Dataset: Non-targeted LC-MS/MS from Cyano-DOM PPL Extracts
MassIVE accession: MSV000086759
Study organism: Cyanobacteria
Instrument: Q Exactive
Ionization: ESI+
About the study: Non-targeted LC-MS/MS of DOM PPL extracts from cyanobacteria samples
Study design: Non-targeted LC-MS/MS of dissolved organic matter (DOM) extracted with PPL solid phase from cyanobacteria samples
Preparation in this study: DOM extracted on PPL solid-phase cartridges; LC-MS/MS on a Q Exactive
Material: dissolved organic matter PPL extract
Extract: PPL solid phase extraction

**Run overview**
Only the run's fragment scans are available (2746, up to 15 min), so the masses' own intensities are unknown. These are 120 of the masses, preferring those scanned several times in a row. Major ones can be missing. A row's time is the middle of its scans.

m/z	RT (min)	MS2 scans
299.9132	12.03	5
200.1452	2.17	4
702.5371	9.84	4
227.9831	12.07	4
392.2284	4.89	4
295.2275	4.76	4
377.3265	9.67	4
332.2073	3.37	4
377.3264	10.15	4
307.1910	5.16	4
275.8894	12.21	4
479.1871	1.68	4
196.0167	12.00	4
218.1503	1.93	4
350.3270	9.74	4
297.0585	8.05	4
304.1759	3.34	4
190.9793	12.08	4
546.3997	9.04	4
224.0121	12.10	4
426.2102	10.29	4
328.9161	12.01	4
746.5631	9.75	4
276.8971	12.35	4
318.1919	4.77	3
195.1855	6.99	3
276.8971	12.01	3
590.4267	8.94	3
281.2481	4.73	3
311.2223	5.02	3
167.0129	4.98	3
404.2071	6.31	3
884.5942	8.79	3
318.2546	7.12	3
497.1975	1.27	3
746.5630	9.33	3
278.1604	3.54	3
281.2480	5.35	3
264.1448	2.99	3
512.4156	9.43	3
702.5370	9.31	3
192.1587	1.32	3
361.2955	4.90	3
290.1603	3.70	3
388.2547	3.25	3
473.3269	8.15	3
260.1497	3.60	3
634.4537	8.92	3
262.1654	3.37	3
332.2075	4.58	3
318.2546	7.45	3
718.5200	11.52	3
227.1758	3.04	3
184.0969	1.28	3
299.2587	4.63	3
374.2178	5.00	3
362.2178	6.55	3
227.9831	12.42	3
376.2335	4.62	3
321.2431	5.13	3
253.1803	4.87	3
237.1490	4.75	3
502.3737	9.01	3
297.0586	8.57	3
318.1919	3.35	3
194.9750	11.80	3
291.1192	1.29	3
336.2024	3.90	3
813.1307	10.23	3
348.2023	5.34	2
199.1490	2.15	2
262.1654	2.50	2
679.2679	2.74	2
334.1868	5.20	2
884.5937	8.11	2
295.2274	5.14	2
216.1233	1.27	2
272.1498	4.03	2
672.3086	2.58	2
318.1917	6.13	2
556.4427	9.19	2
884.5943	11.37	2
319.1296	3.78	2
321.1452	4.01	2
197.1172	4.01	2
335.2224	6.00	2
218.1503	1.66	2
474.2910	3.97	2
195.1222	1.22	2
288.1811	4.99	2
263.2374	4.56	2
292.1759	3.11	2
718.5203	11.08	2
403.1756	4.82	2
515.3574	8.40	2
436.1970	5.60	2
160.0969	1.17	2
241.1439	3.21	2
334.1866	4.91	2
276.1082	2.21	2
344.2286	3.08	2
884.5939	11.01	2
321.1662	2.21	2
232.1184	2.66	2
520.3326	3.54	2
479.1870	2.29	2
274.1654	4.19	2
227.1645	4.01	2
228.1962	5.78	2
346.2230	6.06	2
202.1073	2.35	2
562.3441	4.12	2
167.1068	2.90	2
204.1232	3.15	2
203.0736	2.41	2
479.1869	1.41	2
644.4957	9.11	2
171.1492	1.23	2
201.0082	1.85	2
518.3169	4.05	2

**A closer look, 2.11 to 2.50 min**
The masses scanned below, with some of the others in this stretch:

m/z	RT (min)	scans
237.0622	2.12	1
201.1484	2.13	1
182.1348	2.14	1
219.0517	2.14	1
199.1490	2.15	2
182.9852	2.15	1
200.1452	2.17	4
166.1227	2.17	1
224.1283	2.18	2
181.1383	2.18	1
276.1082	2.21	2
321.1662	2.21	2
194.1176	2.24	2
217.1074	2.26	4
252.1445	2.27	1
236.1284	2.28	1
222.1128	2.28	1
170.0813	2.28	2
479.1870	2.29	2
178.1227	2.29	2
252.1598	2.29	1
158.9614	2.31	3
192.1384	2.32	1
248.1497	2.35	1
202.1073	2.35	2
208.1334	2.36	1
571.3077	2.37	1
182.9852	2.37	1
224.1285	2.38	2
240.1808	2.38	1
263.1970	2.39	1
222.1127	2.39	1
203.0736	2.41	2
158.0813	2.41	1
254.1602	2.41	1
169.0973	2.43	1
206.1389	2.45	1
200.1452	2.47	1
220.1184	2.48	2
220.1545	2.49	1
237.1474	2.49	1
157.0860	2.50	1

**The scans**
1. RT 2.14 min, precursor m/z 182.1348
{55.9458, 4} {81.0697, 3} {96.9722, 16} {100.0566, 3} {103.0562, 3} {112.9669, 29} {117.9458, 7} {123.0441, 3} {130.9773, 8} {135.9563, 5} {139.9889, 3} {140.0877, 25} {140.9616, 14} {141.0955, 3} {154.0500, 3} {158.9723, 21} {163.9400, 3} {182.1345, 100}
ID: Precursor loses C3H6 to 140.0877.

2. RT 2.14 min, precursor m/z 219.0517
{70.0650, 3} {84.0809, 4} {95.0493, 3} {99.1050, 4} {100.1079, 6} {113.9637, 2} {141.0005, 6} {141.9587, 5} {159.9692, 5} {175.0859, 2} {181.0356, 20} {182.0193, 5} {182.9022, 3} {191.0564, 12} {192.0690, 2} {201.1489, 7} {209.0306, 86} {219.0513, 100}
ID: The ion is C9H7N4O3+. This ion alone may not settle the call.

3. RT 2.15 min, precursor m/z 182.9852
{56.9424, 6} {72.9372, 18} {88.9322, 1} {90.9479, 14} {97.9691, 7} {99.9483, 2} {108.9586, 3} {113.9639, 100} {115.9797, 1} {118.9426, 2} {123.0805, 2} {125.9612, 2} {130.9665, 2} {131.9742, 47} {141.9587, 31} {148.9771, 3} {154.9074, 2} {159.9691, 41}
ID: Likely inorganic or metal-containing ion. (p = 0.80)

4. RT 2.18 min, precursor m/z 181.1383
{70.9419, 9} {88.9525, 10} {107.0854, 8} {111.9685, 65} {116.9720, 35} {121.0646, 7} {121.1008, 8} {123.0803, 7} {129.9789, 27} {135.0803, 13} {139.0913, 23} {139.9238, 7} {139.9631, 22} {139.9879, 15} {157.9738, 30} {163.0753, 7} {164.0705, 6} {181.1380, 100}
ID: Precursor loses C3H6 to 139.0913.

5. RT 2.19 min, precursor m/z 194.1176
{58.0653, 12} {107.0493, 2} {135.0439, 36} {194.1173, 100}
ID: [M]+ of C11H16NO2; a weak lead is (4-carboxyphenyl)methyl-trimethylazanium, C[N+](C)(C)Cc1ccc(C(=O)O)cc1 or something close to it. (p = 0.52).
Assigned peaks: 194.1173 = precursor; 135.0439 = C8H7O2+ (C3H9N lost); 107.0493 = C7H7O+ (C4H9NO lost); 58.0653 = C3H8N+ (C8H8O2 lost)
Structure candidates for C11H16NO2 [M]+, most likely first: (4-carboxyphenyl)methyl-trimethylazanium, C[N+](C)(C)Cc1ccc(C(=O)O)cc1: 0.35; (3-carboxyphenyl)methyl-trimethylazanium, C[N+](C)(C)Cc1cccc(C(=O)O)c1: 0.06; other: 0.59

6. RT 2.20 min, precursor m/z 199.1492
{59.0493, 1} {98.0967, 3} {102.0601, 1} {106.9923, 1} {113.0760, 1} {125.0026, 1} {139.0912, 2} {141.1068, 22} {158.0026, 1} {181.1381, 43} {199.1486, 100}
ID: Precursor loses H2O to 181.1381.

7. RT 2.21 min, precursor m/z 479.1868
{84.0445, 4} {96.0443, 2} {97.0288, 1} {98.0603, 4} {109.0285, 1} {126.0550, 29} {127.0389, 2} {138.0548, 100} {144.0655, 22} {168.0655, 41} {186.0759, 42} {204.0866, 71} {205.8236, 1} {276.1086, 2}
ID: Likely (NAG)(NAM)-None, CC(=O)NC1C(OC2C(CO)OC(O)C(NC(C)=O)C2OC(C)C(=O)O)OC(CO)C(O)C1O or a close isomer (C19H32N2O13, [M+H-H2O]+). (p = 0.82). Class: Organooxygen compounds.
Assigned peaks: 204.0866 = C8H14NO5+; 186.0759 = C8H12NO4+; 168.0655 = C8H10NO3+; 144.0655 = C6H10NO3+; 138.0548 = C7H8NO2+; 126.0550 = C6H8NO2+; 98.0603 = C5H8NO+
Structure candidates, most likely first: (NAG)(NAM)-None, CC(=O)NC1C(OC2C(CO)OC(O)C(NC(C)=O)C2OC(C)C(=O)O)OC(CO)C(O)C1O as [M+H-H2O]+: 0.48; (NAG)(anNAM)-None, CC(=O)NC1C(OC2C3COC(O3)C(NC(C)=O)C2OC(C)C(=O)O)OC(CO)C(O)C1O as [M+H]+: 0.07; beta-MurNAc-(1->4)-GlcpNAc, CC(=O)NC1C(O)OC(CO)C(OC2OC(CO)C(O)C(OC(C)C(=O)O)C2NC(C)=O)C1O as [M+H-H2O]+: 0.07; CC(=O)NC1C(OC(=O)C(C)OC2C(O)C(CO)OC(O)C2NC(C)=O)OC(CO)C(O)C1O as [M+H-H2O]+: 0.03; other: 0.35

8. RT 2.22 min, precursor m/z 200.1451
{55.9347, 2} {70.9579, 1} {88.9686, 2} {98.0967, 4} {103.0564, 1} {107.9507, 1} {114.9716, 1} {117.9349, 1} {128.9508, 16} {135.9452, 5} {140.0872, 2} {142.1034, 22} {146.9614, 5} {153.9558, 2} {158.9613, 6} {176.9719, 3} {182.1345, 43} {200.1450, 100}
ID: Precursor loses H2O to 182.1345. Fragments with one fitting formula: 98.0967 C6H12N+.

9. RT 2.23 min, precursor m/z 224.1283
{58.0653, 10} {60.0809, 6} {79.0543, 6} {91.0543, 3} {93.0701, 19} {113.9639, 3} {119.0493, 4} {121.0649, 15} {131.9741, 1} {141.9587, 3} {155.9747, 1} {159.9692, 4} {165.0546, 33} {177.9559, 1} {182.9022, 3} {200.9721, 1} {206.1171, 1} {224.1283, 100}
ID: The ion is C12H18NO3+. (p = 1.00).
Assigned peaks: 224.1283 = precursor; 165.0546 = C9H9O3+ (C3H9N lost); 121.0649 = C8H9O+ (C4H9NO2 lost); 119.0493 = C8H7O+ (C4H11NO2 lost); 93.0701 = C7H9+ (C5H9NO3 lost); 91.0543 = C7H7+ (C5H11NO3 lost); 79.0543 = C6H7+ (C6H11NO3 lost); 60.0809 = C3H10N+ (C9H8O3 lost); 58.0653 = C3H8N+ (C9H10O3 lost)

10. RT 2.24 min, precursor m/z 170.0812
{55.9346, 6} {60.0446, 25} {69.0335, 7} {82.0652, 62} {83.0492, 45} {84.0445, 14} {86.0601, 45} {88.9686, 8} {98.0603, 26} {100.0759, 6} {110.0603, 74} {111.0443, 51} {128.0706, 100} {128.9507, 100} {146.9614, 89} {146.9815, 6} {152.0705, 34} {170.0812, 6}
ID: The ion is C8H12NO3+. (p = 1.00).
Assigned peaks: 170.0812 = precursor; 152.0705 = C8H10NO2+ (H2O lost); 128.0706 = C6H10NO2+ (C2H2O lost); 111.0443 = C6H7O2+ (C2H5NO lost); 110.0603 = C6H8NO+ (C2H4O2 lost); 100.0759 = C5H10NO+ (C3H2O2 lost); 98.0603 = C5H8NO+ (C3H4O2 lost); 86.0601 = C4H8NO+ (C4H4O2 lost); 84.0445 = C4H6NO+ (C4H6O2 lost); 83.0492 = C5H7O+ (C3H5NO2 lost); 82.0652 = C5H8N+ (C3H4O3 lost); 69.0335 = C4H5O+ (C4H7NO2 lost); 60.0446 = C2H6NO+ (C6H6O2 lost)

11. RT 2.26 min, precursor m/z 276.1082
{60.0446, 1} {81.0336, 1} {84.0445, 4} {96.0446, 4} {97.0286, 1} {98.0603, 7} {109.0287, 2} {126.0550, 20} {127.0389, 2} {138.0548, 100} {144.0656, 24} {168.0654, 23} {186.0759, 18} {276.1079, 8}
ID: The ion is C11H18NO7+. (p = 1.00).
Assigned peaks: 276.1079 = precursor; 186.0759 = C8H12NO4+ (C3H6O3 lost); 168.0654 = C8H10NO3+ (C3H8O4 lost); 144.0656 = C6H10NO3+ (C5H8O4 lost); 138.0548 = C7H8NO2+ (C4H10O5 lost); 126.0550 = C6H8NO2+ (C5H10O5 lost); 98.0603 = C5H8NO+ (C6H10O6 lost); 96.0446 = C5H6NO+ (C6H12O6 lost)

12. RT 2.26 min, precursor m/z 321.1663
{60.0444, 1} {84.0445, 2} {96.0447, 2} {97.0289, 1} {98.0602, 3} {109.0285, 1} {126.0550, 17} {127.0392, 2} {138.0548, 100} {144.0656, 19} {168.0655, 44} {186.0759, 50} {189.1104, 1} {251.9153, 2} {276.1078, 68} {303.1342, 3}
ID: The ion is C13H25N2O7+. (p = 1.00). Class: Organooxygen compounds.
Assigned peaks: 276.1078 = C11H18NO7+ (C2H7N lost); 186.0759 = C8H12NO4+ (C5H13NO3 lost); 168.0655 = C8H10NO3+; 144.0656 = C6H10NO3+ (C7H15NO4 lost); 138.0548 = C7H8NO2+; 126.0550 = C6H8NO2+ (C7H17NO5 lost)

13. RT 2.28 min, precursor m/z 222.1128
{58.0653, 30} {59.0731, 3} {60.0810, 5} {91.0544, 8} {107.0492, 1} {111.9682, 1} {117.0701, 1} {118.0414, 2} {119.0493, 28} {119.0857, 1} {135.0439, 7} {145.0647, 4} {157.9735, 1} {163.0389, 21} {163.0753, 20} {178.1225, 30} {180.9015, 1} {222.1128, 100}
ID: The ion is C12H16NO3+. (p = 1.00).
Assigned peaks: 222.1128 = precursor; 178.1225 = C11H16NO+ (CO2 lost); 163.0753 = C10H11O2+ (C2H5NO lost); 163.0389 = C9H7O3+ (C3H9N lost); 145.0647 = C10H9O+ (C2H7NO2 lost); 135.0439 = C8H7O2+ (C4H9NO lost); 119.0493 = C8H7O+ (C4H9NO2 lost); 117.0701 = C9H9+ (C3H7NO3 lost); 91.0544 = C7H7+ (C5H9NO3 lost); 60.0810 = C3H10N+ (C9H6O3 lost); 58.0653 = C3H8N+ (C9H8O3 lost)
Structure candidates for C12H16NO3 [M]+, most likely first: C[N+](C)(C)CC(=O)c1ccc(C(=O)O)cc1 (in silico): 0.09; C[N+](C)(C)C(C(=O)O)C(=O)c1ccccc1 (in silico): 0.07; other: 0.84

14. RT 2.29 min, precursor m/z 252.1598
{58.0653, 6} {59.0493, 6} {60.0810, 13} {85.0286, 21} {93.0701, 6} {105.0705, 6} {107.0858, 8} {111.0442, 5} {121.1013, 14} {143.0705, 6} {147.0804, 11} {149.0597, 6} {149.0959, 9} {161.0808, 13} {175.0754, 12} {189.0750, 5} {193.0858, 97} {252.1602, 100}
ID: C14H22NO3+; most likely C14H22NO3 as [M]+. No structure assigned. (p = 0.79).
Assigned peaks: 252.1602 = precursor; 193.0858 = C11H13O3+ (C3H9N lost); 175.0754 = C11H11O2+; 149.0959 = C10H13O+ (C4H9NO2 lost); 149.0597 = C9H9O2+ (C5H13NO lost); 147.0804 = C10H11O+ (C4H11NO2 lost); 143.0705 = C7H11O3+ (C7H11N lost); 121.1013 = C9H13+ (C5H9NO3 lost); 111.0442 = C6H7O2+ (C8H15NO lost); 107.0858 = C8H11+ (C6H11NO3 lost); 105.0705 = C8H9+ (C6H13NO3 lost); 93.0701 = C7H9+ (C7H13NO3 lost); 85.0286 = C4H5O2+ (C10H17NO lost); 60.0810 = C3H10N+ (C11H12O3 lost); 59.0493 = C3H7O+ (C11H15NO2 lost); 58.0653 = C3H8N+ (C11H14O3 lost)

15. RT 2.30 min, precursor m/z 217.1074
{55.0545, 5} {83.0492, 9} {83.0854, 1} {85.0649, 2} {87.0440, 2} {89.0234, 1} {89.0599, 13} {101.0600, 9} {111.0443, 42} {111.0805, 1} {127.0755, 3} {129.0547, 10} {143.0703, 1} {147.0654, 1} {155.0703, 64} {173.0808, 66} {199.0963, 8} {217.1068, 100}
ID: [M+H]+ of C10H16O5; a weak lead is Lactone G (AA-DEG), O=C1CCCCC(=O)OCCOCCO1 or something close to it. (p = 0.62).
Assigned peaks: 217.1068 = precursor; 199.0963 = C10H15O4+ (H2O lost); 173.0808 = C8H13O4+ (C2H4O lost); 155.0703 = C8H11O3+ (C2H6O2 lost); 129.0547 = C6H9O3+ (C4H8O2 lost); 111.0443 = C6H7O2+ (C4H10O3 lost); 101.0600 = C5H9O2+ (C5H8O3 lost); 89.0599 = C4H9O2+ (C6H8O3 lost); 83.0492 = C5H7O+ (C5H10O4 lost); 55.0545 = C4H7+ (C6H10O5 lost)
Structure candidates for C10H16O5 [M+H]+, most likely first: Lactone G (AA-DEG), O=C1CCCCC(=O)OCCOCCO1: 0.31; other: 0.69

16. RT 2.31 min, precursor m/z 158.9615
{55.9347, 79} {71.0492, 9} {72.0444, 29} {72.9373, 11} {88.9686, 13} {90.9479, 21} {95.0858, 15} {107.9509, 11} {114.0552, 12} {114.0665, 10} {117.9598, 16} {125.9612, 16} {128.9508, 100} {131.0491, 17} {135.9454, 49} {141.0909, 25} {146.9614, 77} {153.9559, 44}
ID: Likely salt cluster ion. (p = 0.80)

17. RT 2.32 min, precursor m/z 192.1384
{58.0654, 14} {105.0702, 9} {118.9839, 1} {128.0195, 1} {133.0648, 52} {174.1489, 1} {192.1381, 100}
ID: The ion is C12H18NO+. (p = 0.91).
Assigned peaks: 192.1381 = precursor; 133.0648 = C9H9O+ (C3H9N lost); 105.0702 = C8H9+ (C4H9NO lost); 58.0654 = C3H8N+ (C9H10O lost)

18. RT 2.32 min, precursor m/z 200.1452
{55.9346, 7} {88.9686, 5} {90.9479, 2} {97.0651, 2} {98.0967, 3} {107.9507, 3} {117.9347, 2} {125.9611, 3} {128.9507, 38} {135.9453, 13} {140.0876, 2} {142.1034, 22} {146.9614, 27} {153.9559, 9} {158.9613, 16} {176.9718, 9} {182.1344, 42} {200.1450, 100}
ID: Precursor loses H2O to 182.1344. Fragments with one fitting formula: 98.0967 C6H12N+.

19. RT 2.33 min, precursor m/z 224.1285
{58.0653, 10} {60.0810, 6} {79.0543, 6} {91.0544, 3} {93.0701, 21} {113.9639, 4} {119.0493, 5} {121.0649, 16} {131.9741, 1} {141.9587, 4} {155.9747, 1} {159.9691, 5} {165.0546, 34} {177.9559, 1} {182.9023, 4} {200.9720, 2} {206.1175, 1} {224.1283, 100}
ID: The ion is C12H18NO3+. (p = 1.00).
Assigned peaks: 224.1283 = precursor; 165.0546 = C9H9O3+ (C3H9N lost); 121.0649 = C8H9O+ (C4H9NO2 lost); 119.0493 = C8H7O+ (C4H11NO2 lost); 93.0701 = C7H9+ (C5H9NO3 lost); 91.0544 = C7H7+ (C5H11NO3 lost); 79.0543 = C6H7+ (C6H11NO3 lost); 60.0810 = C3H10N+ (C9H8O3 lost); 58.0653 = C3H8N+ (C9H10O3 lost)

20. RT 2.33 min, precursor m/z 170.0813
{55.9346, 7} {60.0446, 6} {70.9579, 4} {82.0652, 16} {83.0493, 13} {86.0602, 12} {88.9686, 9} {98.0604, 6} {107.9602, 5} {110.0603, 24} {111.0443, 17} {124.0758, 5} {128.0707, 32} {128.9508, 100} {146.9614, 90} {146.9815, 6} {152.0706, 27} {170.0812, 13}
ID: The ion is C8H12NO3+. Much of the strong signal is not assigned to this ion.

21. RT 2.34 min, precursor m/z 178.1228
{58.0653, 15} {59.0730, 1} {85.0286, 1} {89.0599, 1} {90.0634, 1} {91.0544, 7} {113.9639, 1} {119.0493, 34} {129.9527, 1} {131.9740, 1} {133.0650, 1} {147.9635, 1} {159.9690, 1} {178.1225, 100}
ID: The ion is C11H16NO+. (p = 1.00).
Assigned peaks: 178.1225 = precursor; 119.0493 = C8H7O+ (C3H9N lost); 91.0544 = C7H7+ (C4H9NO lost); 58.0653 = C3H8N+ (C8H8O lost)
Structure candidates for C11H16NO [M]+, most likely first: (3-formylphenyl)methyl-trimethylazanium, C[N+](C)(C)Cc1cccc(C=O)c1: 0.15; (2-formylphenyl)methyl-trimethylazanium, C[N+](C)(C)Cc1ccccc1C=O: 0.15; trimethyl(phenacyl)azanium, C[N+](C)(C)CC(=O)c1ccccc1: 0.15; (4-formylphenyl)methyl-trimethylazanium, C[N+](C)(C)Cc1ccc(C=O)cc1: 0.04; other: 0.51

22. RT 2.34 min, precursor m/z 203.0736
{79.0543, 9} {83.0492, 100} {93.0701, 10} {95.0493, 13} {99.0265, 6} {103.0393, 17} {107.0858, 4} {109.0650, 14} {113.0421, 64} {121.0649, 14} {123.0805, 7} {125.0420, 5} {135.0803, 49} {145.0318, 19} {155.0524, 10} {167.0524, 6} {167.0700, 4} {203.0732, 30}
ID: Tentative formulas, best first: C9H15O3S+, score 0.89. If C9H15O3S+: assigned product ions: 167.0524 C9H11OS+, 155.0524 C8H11OS+, 145.0318 C6H9O2S+, 135.0803 C9H11O+, 125.0420 C7H9S+, 123.0805 C8H11O+, 121.0649 C8H9O+, 113.0421 C6H9S+, 109.0650 C7H9O+, 107.0858 C8H11+, 103.0393 C4H7O3+, 99.0265 C5H7S+, 95.0493 C6H7O+, 93.0701 C7H9+, 83.0492 C5H7O+, 79.0543 C6H7+.

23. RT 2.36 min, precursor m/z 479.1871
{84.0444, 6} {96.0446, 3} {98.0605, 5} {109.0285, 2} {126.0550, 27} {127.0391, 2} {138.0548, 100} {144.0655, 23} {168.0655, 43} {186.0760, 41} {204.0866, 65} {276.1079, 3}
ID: Likely (NAG)(NAM)-None, CC(=O)NC1C(OC2C(CO)OC(O)C(NC(C)=O)C2OC(C)C(=O)O)OC(CO)C(O)C1O or a close isomer (C19H32N2O13, [M+H-H2O]+). (p = 0.82). Class: Organooxygen compounds.
Assigned peaks: 204.0866 = C8H14NO5+; 186.0760 = C8H12NO4+; 168.0655 = C8H10NO3+; 144.0655 = C6H10NO3+; 138.0548 = C7H8NO2+; 126.0550 = C6H8NO2+; 98.0605 = C5H8NO+; 84.0444 = C4H6NO+
Structure candidates, most likely first: (NAG)(NAM)-None, CC(=O)NC1C(OC2C(CO)OC(O)C(NC(C)=O)C2OC(C)C(=O)O)OC(CO)C(O)C1O as [M+H-H2O]+: 0.48; (NAG)(anNAM)-None, CC(=O)NC1C(OC2C3COC(O3)C(NC(C)=O)C2OC(C)C(=O)O)OC(CO)C(O)C1O as [M+H]+: 0.07; beta-MurNAc-(1->4)-GlcpNAc, CC(=O)NC1C(O)OC(CO)C(OC2OC(CO)C(O)C(OC(C)C(=O)O)C2NC(C)=O)C1O as [M+H-H2O]+: 0.07; CC(=O)NC1C(OC(=O)C(C)OC2C(O)C(CO)OC(O)C2NC(C)=O)OC(CO)C(O)C1O as [M+H-H2O]+: 0.03; other: 0.35

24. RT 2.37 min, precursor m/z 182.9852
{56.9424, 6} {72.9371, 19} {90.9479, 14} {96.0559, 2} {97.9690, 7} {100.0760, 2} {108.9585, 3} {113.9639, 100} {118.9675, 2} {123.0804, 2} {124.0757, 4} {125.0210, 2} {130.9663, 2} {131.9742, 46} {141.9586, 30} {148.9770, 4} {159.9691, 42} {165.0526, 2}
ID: Likely inorganic or metal-containing ion. (p = 0.80)

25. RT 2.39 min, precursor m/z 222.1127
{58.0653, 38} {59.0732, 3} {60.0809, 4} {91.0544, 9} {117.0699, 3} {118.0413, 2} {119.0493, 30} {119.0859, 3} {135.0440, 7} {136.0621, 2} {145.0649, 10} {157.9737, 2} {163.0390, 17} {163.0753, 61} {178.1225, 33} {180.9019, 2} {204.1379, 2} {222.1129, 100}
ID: The ion is C12H16NO3+. (p = 1.00).
Assigned peaks: 222.1129 = precursor; 178.1225 = C11H16NO+ (CO2 lost); 163.0753 = C10H11O2+ (C2H5NO lost); 163.0390 = C9H7O3+ (C3H9N lost); 145.0649 = C10H9O+ (C2H7NO2 lost); 135.0440 = C8H7O2+ (C4H9NO lost); 119.0859 = C9H11+ (C3H5NO3 lost); 119.0493 = C8H7O+ (C4H9NO2 lost); 117.0699 = C9H9+ (C3H7NO3 lost); 91.0544 = C7H7+ (C5H9NO3 lost); 60.0809 = C3H10N+ (C9H6O3 lost); 58.0653 = C3H8N+ (C9H8O3 lost)
Structure candidates for C12H16NO3 [M]+, most likely first: C[N+](C)(C)CC(=O)c1ccc(C(=O)O)cc1 (in silico): 0.14; other: 0.86

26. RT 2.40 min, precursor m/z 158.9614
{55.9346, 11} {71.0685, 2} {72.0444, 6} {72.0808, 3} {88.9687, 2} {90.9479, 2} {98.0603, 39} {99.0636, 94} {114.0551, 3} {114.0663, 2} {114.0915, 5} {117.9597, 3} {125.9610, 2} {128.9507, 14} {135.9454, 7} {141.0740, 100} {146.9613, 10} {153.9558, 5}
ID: Likely salt cluster ion. (p = 0.96)

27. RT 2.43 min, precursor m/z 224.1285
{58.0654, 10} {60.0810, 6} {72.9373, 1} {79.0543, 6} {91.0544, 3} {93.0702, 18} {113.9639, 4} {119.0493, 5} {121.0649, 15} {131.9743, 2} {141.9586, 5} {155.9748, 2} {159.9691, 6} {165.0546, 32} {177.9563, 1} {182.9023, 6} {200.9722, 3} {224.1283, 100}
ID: The ion is C12H18NO3+. (p = 1.00).
Assigned peaks: 224.1283 = precursor; 165.0546 = C9H9O3+ (C3H9N lost); 121.0649 = C8H9O+ (C4H9NO2 lost); 119.0493 = C8H7O+ (C4H11NO2 lost); 93.0702 = C7H9+ (C5H9NO3 lost); 91.0544 = C7H7+ (C5H11NO3 lost); 79.0543 = C6H7+ (C6H11NO3 lost); 60.0810 = C3H10N+ (C9H8O3 lost); 58.0654 = C3H8N+ (C9H10O3 lost)

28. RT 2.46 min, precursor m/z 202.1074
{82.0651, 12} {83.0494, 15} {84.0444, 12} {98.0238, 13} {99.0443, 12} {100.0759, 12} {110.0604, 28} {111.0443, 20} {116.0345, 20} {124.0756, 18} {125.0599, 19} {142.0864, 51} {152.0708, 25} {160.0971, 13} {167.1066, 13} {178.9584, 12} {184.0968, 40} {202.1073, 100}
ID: The ion is C9H16NO4+. (p = 0.99).
Assigned peaks: 202.1073 = precursor; 184.0968 = C9H14NO3+ (H2O lost); 160.0971 = C7H14NO3+ (C2H2O lost); 152.0708 = C8H10NO2+; 142.0864 = C7H12NO2+ (C2H4O2 lost); 125.0599 = C7H9O2+ (C2H7NO2 lost); 124.0756 = C7H10NO+ (C2H6O3 lost); 116.0345 = C4H6NO3+ (C5H10O lost); 111.0443 = C6H7O2+ (C3H9NO2 lost); 110.0604 = C6H8NO+ (C3H8O3 lost); 100.0759 = C5H10NO+ (C4H6O3 lost); 99.0443 = C5H7O2+ (C4H9NO2 lost); 98.0238 = C4H4NO2+ (C5H12O2 lost); 84.0444 = C4H6NO+ (C5H10O3 lost); 83.0494 = C5H7O+ (C4H9NO3 lost); 82.0651 = C5H8N+ (C4H8O4 lost)

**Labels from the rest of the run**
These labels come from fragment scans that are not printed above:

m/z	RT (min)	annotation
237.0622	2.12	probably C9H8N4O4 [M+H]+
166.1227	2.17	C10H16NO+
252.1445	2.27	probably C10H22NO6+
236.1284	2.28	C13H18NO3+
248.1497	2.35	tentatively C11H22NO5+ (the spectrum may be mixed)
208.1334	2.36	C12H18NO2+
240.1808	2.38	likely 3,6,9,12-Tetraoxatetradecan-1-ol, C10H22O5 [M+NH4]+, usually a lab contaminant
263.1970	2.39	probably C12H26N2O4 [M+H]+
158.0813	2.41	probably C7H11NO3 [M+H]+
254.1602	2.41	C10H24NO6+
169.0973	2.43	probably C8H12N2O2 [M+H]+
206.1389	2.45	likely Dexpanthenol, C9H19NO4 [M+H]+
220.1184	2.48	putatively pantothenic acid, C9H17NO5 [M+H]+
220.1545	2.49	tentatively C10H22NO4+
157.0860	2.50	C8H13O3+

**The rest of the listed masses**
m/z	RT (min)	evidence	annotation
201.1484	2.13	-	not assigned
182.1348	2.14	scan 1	not assigned
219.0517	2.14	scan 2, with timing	probably [M+H-H2O]+ of the molecule that gives 237.0622 (C9H8N4O4)
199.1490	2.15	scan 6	not assigned
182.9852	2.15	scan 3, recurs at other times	probably an inorganic or metal-containing ion (perhaps background, or a peak's tail)
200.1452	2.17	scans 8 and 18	not assigned
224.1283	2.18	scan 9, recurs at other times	C12H18NO3+ (perhaps background, or a peak's tail)
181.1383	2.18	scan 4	not assigned
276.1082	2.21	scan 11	C11H18NO7+
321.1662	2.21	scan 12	C13H25N2O7+
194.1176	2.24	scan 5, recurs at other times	tentatively (4-carboxyphenyl)methyl-trimethylazanium or an isomer, C11H16NO2 [M]+, usually a lab contaminant (perhaps background, or a peak's tail)
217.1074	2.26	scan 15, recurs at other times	tentatively Lactone G (AA-DEG) or an isomer, C10H16O5 [M+H]+, usually a lab contaminant (perhaps background, or a peak's tail)
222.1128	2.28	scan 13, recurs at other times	C12H16NO3+ (perhaps background, or a peak's tail)
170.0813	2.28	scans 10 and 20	C8H12NO3+
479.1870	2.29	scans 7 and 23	likely (NAG)(NAM)-None or an isomer, C19H32N2O13 [M+H-H2O]+
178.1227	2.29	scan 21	C11H16NO+
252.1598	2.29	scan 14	probably C14H22NO3 [M]+
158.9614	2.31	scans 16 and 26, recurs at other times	probably a salt cluster ion (perhaps background, or a peak's tail)
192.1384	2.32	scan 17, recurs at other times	C12H18NO+ (perhaps background, or a peak's tail)
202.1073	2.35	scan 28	C9H16NO4+
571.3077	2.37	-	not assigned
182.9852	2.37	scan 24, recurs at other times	probably an inorganic or metal-containing ion (perhaps background, or a peak's tail)
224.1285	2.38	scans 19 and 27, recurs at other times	C12H18NO3+ (perhaps background, or a peak's tail)
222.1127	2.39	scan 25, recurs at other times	C12H16NO3+ (perhaps background, or a peak's tail)
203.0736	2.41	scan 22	not assigned
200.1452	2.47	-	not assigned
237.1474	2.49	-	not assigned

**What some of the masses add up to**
- At 2.12 min, 2 masses probably come from one molecule, C9H8N4O4: 237.0622 [M+H]+ and 219.0517 [M+H-H2O]+.